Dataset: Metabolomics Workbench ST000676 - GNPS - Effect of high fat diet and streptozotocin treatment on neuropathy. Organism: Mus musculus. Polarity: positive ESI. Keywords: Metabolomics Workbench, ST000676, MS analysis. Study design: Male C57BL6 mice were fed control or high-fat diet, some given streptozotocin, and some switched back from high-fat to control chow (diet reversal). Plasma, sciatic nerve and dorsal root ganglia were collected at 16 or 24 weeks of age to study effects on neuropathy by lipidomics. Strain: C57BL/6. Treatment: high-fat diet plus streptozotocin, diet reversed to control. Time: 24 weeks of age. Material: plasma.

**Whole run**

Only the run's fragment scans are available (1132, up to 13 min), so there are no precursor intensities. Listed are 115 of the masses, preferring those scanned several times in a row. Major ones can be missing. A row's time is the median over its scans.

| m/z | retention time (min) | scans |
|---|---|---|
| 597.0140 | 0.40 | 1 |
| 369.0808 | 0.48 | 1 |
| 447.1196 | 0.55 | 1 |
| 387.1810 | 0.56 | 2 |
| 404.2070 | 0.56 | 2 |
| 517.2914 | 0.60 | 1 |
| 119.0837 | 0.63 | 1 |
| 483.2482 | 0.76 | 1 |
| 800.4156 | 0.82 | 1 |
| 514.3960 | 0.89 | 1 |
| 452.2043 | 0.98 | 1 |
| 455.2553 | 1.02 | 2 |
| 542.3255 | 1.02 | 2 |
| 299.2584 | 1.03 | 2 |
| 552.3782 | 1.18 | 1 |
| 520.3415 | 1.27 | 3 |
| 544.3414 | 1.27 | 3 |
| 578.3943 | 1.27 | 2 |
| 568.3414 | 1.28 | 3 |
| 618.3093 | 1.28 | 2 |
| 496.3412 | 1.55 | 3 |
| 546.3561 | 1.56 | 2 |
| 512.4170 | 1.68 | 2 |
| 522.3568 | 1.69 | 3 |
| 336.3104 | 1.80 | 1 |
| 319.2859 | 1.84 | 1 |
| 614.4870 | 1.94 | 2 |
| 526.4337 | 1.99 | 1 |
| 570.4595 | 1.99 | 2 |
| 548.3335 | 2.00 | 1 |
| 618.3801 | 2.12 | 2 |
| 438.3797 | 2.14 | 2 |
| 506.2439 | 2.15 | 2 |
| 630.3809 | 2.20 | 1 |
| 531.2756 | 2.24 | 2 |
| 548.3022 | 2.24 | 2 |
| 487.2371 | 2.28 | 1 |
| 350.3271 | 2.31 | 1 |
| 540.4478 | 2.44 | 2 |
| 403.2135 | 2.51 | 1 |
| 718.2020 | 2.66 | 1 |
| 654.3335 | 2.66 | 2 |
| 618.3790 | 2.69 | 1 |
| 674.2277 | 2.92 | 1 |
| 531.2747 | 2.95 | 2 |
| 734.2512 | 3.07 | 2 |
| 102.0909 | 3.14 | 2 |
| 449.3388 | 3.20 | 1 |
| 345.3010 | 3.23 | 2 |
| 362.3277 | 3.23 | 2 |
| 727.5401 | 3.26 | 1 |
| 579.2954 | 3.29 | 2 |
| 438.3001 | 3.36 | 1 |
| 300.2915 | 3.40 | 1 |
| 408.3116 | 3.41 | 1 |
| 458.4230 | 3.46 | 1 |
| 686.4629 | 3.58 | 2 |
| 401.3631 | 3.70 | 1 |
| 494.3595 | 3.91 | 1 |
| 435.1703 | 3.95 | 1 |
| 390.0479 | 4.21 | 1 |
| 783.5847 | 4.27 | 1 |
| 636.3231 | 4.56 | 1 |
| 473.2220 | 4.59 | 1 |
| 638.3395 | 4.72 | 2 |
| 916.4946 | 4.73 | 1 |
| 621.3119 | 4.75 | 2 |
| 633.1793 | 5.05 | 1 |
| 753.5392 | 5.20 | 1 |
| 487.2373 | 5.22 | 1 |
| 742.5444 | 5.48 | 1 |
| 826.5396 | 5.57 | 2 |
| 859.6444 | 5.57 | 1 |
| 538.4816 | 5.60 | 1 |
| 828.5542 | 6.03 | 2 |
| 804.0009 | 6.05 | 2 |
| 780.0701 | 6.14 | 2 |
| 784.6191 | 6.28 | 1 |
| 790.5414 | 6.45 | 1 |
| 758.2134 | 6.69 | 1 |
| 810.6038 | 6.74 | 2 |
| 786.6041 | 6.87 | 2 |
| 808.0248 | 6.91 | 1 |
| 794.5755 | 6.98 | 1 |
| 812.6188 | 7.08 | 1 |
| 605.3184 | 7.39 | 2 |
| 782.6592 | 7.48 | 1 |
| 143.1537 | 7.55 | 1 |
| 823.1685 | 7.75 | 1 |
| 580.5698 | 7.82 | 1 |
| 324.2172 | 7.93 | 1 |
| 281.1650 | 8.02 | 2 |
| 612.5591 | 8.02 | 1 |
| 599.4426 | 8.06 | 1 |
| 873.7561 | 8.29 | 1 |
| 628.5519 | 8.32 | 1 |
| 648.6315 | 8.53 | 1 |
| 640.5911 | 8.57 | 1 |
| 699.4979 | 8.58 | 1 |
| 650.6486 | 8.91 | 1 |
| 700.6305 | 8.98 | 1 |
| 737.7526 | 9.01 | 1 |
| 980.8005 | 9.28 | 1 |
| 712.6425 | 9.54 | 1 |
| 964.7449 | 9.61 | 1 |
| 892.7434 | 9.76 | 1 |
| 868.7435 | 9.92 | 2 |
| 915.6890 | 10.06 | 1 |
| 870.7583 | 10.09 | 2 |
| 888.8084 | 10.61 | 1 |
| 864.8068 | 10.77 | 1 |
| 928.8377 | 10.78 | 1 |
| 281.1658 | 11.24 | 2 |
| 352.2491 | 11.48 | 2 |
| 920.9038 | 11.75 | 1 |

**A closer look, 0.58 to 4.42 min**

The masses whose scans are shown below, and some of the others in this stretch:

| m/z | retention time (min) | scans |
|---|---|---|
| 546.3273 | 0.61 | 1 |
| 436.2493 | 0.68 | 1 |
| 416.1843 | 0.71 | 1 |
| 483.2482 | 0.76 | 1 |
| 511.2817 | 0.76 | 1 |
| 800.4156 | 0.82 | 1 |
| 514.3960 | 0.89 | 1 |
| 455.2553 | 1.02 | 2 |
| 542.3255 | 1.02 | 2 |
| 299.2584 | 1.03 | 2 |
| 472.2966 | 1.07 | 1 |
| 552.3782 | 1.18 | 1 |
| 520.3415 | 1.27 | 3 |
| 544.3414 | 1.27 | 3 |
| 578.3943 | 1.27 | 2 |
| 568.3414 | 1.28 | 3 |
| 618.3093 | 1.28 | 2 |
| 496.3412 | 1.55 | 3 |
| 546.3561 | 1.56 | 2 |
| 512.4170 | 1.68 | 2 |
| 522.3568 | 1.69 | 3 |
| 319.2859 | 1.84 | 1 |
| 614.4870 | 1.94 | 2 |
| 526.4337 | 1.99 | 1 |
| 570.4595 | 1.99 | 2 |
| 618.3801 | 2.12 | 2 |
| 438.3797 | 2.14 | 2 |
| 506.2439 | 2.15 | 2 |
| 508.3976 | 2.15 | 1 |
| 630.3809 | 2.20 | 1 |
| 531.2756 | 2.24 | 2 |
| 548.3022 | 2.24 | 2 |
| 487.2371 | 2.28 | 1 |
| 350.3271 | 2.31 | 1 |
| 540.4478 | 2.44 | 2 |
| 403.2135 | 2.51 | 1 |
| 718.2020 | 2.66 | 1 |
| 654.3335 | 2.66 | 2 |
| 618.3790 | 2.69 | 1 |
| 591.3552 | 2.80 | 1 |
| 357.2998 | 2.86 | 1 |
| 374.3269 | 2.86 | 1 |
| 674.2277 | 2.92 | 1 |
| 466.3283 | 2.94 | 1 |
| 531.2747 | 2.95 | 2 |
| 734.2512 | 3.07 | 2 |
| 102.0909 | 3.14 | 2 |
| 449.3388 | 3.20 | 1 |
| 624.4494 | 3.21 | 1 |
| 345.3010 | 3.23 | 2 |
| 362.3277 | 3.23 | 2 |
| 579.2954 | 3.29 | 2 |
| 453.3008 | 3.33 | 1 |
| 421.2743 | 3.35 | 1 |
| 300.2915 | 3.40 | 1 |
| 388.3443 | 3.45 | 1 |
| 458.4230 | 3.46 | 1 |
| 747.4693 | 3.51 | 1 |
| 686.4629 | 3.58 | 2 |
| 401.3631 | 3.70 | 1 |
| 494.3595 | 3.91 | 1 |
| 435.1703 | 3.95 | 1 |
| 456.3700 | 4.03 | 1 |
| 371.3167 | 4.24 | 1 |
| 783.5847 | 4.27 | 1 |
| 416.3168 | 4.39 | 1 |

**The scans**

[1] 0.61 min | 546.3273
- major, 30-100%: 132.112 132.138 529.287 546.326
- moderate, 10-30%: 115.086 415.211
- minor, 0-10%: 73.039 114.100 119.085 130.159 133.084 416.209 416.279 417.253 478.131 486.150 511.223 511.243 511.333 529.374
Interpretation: Fragments with one fitting formula: 132.138 C7H18NO+, 132.112 C5H14N3O+, 119.085 C9H11+, 115.086 C5H11N2O+.

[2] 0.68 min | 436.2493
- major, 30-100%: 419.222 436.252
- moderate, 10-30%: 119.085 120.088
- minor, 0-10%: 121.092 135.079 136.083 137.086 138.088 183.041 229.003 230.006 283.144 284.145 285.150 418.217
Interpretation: Precursor loses NH3 to 419.222. Fragments with one fitting formula: 119.085 C9H11+.

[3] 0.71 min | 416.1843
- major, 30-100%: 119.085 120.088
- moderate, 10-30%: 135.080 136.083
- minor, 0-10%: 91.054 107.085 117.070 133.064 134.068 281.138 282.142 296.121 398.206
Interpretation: Formula candidates: C21H26N3O6+, score 0.17. Fragments with one fitting formula: 119.085 C9H11+.

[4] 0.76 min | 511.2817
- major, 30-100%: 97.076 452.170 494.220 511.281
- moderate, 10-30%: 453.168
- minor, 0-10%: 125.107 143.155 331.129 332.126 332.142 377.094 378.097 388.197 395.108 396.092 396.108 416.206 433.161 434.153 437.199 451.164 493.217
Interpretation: Fragments with one fitting formula: 143.155 C8H19N2+, 97.076 C5H9N2+.

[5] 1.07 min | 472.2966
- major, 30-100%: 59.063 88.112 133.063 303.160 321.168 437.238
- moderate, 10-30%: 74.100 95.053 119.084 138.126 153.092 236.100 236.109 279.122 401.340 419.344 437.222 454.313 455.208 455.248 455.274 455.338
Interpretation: Fragments with one fitting formula: 88.112 C5H14N+.

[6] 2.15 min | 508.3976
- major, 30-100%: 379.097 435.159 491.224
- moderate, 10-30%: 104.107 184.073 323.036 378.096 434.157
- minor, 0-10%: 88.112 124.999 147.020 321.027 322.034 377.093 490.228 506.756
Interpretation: Fragments with one fitting formula: 104.107 C5H14NO+, 88.112 C5H14N+.

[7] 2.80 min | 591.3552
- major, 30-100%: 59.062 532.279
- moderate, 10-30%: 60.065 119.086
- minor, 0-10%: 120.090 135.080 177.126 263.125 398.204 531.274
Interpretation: Precursor loses C3H9N to 532.279. Fragments with one fitting formula: 119.086 C9H11+.

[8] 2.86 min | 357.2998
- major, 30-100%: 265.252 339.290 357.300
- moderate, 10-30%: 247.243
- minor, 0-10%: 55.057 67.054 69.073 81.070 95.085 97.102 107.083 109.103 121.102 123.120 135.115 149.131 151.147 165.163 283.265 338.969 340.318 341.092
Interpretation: MG 18:1, C21H40O4, [M+H]+ (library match). Belongs to monoacylglycerol.
Peaks:
  81.070 C6H9+
  95.085 C7H11+
  97.102 C7H13+
  121.102 C9H13+
  135.115 C10H15+
  151.147 C11H19+
  165.163 C12H21+
  247.243 C18H31+
  265.252 C18H33O+ (C3H8O3 lost)
  339.290 C21H39O3+ (H2O lost)
  357.300 C21H41O4+ (precursor)

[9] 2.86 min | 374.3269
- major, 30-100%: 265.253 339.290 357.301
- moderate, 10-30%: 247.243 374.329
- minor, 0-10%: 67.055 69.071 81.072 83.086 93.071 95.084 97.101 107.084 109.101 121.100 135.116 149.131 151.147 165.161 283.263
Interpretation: Comes out with scan 8, and together they fit one molecule, C21H40O4, as [M+H]+ there and [M+NH4]+ here. [M+NH4]+ of MG 18:1, C21H40O4. (p = 0.91).
Peaks:
  95.084 C7H11+
  121.100 C9H13+
  135.116 C10H15+
  149.131 C11H17+
  247.243 C18H31+
  265.253 C18H33O+
  283.263 C18H35O2+ (C3H9NO2 lost)
  339.290 C21H39O3+ (H2O + NH3 lost)
  357.301 C21H41O4+ (NH3 lost)
  374.329 C21H44NO4+ (precursor)

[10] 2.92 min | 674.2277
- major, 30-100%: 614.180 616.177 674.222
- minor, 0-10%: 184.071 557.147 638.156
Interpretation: Formula candidates: C36H36NO12+, score 0.24.

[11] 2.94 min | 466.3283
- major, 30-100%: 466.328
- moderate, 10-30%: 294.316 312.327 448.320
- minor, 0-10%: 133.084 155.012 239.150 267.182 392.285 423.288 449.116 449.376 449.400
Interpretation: Likely formula C23H48NO6P ([M+H]+, ion C23H49NO6P+). (p = 0.97). Likely class: Glycerophospholipids.
Peaks:
  294.316 C20H40N+
  312.327 C20H42NO+
  423.288 C21H44O6P+ (C2H5N lost)
  448.320 C23H47NO5P+ (H2O lost)
  466.328 C23H49NO6P+ (precursor)

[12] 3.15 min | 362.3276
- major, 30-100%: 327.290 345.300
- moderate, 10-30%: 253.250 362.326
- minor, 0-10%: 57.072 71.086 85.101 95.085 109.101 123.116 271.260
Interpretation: Probably MG 17:0, C20H40O4, as [M+NH4]+. (p = 0.83).
Peaks:
  253.250 C17H33O+
  327.290 C20H39O3+ (H2O + NH3 lost)
  345.300 C20H41O4+ (NH3 lost)
  362.326 C20H44NO4+ (precursor)

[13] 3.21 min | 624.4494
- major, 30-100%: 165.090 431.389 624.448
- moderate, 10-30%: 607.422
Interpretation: Likely formula C35H58O8 ([M+NH4]+, ion C35H62NO8+). (p = 1.00). Likely class: Prenol lipids.
Structure candidates for C35H58O8 [M+NH4]+, most likely first:
  23% Cc1c(C)c2c(c(C)c1OC1OC(C(=O)O)C(O)C(O)C1O)CCC(C)(CCCC(C)CCCC(C)CCCC(C)C)O2 (in silico)
  77% other
Peaks:
  165.090 C10H13O2+
  431.389 C29H51O2+
  607.422 C35H59O8+ (NH3 lost)
  624.448 C35H62NO8+ (precursor)

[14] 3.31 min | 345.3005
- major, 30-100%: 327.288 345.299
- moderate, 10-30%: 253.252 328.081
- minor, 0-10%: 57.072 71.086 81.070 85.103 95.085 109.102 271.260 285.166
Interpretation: Comes out with scan 12, and together they fit one molecule, C20H40O4, as [M+NH4]+ there and [M+H]+ here. A weak lead: MG 17:0, C20H40O4, [M+H]+. A better scan would help confirm this. (p = 0.59).
Peaks:
  253.252 C17H33O+ (C3H8O3 lost)
  327.288 C20H39O3+ (H2O lost)
  345.299 C20H41O4+ (precursor)

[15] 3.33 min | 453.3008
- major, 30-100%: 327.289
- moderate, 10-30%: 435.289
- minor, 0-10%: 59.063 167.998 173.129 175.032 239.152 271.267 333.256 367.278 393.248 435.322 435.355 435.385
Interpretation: Likely formula C22H45O7P ([M+H]+, ion C22H46O7P+). A better scan would help confirm this. (p = 0.72).
Structure candidates for C22H45O7P [M+H]+, most likely first:
  11% CCCCCCCCCCCCCCCCC(=O)OCC(O)COP(=O)(OC)OC (in silico)
  89% other
Peaks:
  327.289 C20H39O3+
  435.289 C22H44O6P+ (H2O lost)

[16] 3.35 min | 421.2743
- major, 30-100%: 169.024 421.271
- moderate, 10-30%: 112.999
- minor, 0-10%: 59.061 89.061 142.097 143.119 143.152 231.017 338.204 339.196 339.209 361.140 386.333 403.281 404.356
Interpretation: Formula candidates: C20H41N2O5S+, score 0.11. Fragments with one fitting formula: 59.061 C2H7N2+.

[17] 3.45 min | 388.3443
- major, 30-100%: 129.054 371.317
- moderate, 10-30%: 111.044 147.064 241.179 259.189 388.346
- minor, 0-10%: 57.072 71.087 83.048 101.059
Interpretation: Ion formula C22H46NO4+; adduct and structure open. (p = 1.00). Likely class: Fatty Acyls.
Peaks:
  101.059 C5H9O2+
  111.044 C6H7O2+
  129.054 C6H9O3+
  147.064 C6H11O4+
  259.189 C14H27O4+
  371.317 C22H43O4+ (NH3 lost)

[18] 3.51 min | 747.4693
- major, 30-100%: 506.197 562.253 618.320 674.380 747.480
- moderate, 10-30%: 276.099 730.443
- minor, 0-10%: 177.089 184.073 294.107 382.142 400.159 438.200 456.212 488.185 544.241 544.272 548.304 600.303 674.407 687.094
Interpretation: Formula candidates: C43H63N4O7+, score 0.16.

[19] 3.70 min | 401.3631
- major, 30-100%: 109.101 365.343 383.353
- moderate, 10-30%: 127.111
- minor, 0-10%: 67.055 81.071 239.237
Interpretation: Likely formula C24H48O4 ([M+H]+, ion C24H49O4+). (p = 1.00). Likely class: Fatty Acyls.
Peaks:
  67.055 C5H7+
  109.101 C8H13+
  127.111 C8H15O+
  239.237 C16H31O+
  365.343 C24H45O2+ (2 H2O lost)
  383.353 C24H47O3+ (H2O lost)

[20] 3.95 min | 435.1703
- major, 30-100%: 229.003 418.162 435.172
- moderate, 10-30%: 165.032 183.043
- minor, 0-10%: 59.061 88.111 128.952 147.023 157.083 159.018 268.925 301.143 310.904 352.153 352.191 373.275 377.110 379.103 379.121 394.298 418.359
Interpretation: Fragments with one fitting formula: 88.111 C5H14N+, 59.061 C2H7N2+.

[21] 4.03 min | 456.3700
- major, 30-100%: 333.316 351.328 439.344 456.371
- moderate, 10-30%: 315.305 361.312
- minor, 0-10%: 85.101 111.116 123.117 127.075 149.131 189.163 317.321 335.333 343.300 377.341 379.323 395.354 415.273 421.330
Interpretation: Likely formula C26H46O5 ([M+NH4]+, ion C26H50NO5+). (p = 0.99). Likely class: Fatty Acyls.
Structure candidates for C26H46O5 [M+NH4]+, most likely first:
  46% CCCCCCCCCCCCCCCCCC=C1CC(CO)(COC(C)=O)OC1=O
  54% other
Peaks:
  315.305 C23H39+
  317.321 C23H41+
  333.316 C23H41O+
  351.328 C23H43O2+
  421.330 C26H45O4+ (H2O + NH3 lost)
  439.344 C26H47O5+ (NH3 lost)
  456.371 C26H50NO5+ (precursor)

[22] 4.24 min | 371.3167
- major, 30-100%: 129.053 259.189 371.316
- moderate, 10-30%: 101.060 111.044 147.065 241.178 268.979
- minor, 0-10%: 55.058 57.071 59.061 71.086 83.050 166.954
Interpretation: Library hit: Di(2-ethylhexyl) adipate; C22H42O4; [M+H]+; CCCCC(CC)COC(=O)CCCCC(=O)OCC(CC)CCCC. Class: Fatty Acyls.
Peaks:
  71.086 C5H11+
  83.050 C5H7O+
  101.060 C5H9O2+
  111.044 C6H7O2+
  129.053 C6H9O3+
  147.065 C6H11O4+
  241.178 C14H25O3+ from *C(=O)CCCCC(=O)OCC(CC)CCCC
  259.189 C14H27O4+ from *OC(=O)CCCCC(=O)OCC(CC)CCCC
  371.316 C22H43O4+ (precursor)

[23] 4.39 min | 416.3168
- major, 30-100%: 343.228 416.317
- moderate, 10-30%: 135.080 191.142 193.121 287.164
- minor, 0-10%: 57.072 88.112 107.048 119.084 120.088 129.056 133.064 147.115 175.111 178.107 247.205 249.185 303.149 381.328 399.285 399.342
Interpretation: Ion formula C26H42NO3+; adduct and structure open. (p = 0.93). Likely class: Benzene and substituted derivatives.
Peaks:
  107.048 C7H7O+
  119.084 C9H11+
  135.080 C9H11O+
  147.115 C11H15+
  191.142 C13H19O+
  193.121 C12H17O2+
  247.205 C17H27O+
  249.185 C16H25O2+
  287.164 C18H23O3+
  343.228 C22H31O3+ (C4H11N lost)
  399.285 C26H39O3+ (NH3 lost)
  416.317 C26H42NO3+ (precursor)

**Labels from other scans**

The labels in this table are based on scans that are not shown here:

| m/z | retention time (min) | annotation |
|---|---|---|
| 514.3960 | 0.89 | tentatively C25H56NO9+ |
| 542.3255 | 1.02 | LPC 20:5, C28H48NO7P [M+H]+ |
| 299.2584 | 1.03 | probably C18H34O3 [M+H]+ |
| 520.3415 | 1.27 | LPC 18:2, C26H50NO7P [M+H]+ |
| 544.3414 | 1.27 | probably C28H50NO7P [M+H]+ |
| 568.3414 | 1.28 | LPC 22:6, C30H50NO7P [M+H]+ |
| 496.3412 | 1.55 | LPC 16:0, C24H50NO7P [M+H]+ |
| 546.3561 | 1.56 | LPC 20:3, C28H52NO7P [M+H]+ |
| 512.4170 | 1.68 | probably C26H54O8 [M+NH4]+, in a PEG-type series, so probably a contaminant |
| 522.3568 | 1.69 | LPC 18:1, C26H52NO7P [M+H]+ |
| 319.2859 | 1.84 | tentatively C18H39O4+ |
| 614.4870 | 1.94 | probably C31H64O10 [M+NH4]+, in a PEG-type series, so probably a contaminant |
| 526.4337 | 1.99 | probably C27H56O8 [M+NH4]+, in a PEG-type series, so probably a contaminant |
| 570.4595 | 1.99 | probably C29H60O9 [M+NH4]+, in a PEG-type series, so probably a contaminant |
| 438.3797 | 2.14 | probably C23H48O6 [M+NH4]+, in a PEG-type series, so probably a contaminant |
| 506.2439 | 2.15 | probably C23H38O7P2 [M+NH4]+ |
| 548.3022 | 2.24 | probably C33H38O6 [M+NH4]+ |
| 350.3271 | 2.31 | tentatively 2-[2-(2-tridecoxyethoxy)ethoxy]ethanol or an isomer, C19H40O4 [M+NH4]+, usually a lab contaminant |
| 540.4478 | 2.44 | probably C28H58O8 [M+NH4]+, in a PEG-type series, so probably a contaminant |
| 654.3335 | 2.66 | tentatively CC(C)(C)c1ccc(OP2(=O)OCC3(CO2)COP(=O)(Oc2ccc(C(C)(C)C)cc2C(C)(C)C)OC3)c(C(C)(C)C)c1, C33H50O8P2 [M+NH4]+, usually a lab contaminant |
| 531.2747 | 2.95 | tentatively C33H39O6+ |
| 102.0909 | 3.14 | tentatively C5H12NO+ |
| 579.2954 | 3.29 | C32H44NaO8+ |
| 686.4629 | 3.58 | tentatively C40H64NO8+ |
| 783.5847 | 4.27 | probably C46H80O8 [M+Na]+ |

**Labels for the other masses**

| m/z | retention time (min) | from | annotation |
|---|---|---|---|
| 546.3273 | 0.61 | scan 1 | unknown |
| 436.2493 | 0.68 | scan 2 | unknown |
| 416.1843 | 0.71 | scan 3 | unknown |
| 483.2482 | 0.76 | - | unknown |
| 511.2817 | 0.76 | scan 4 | unknown |
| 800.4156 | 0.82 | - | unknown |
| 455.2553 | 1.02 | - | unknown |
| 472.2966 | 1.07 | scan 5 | unknown |
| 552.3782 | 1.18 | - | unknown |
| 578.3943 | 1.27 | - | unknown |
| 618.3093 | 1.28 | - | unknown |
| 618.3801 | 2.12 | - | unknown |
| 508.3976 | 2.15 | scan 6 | unknown |
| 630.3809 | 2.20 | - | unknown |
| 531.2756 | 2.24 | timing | probably [M+H]+ of the molecule that gives 548.3022 (C33H38O6) |
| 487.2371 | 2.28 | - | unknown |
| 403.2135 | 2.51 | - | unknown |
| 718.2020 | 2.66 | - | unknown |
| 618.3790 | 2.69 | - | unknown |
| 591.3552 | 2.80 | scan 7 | unknown |
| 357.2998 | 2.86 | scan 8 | putatively MG 18:1, C21H40O4 [M+H]+ |
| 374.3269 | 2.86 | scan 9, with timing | probably [M+NH4]+ of the molecule that gives 357.2998 (putatively MG 18:1) |
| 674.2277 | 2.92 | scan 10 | unknown |
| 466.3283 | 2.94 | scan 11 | probably C23H48NO6P [M+H]+ |
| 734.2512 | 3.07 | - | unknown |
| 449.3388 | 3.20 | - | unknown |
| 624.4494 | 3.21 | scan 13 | probably C35H58O8 [M+NH4]+ |
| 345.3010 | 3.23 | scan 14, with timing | probably [M+H]+ of the molecule that gives 362.3277 (likely MG 17:0) |
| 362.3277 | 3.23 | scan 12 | likely MG 17:0, C20H40O4 [M+NH4]+ |
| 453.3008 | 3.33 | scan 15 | probably C22H45O7P [M+H]+ |
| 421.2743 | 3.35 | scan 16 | unknown |
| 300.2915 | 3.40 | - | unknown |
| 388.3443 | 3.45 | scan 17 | C22H46NO4+ |
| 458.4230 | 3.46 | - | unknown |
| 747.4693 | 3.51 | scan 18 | unknown |
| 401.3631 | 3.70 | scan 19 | probably C24H48O4 [M+H]+ |
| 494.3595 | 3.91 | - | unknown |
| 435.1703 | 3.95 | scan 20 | unknown |
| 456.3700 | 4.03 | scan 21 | probably C26H46O5 [M+NH4]+ |
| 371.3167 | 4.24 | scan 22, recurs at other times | putatively Di(2-ethylhexyl) adipate, C22H42O4 [M+H]+, usually a lab contaminant (perhaps background, or a peak's tail) |
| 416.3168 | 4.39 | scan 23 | C26H42NO3+ |

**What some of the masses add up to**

- At 2.24 min, 2 masses probably come from one molecule, C33H38O6: 548.3022 [M+NH4]+ and 531.2756 [M+H]+.
- At 2.86 min, 2 masses probably come from one molecule, putatively MG 18:1 (C21H40O4): 357.2998 [M+H]+ and 374.3269 [M+NH4]+.
- At 3.23 min, 2 masses probably come from one molecule, likely MG 17:0 (C20H40O4): 362.3277 [M+NH4]+ and 345.3010 [M+H]+.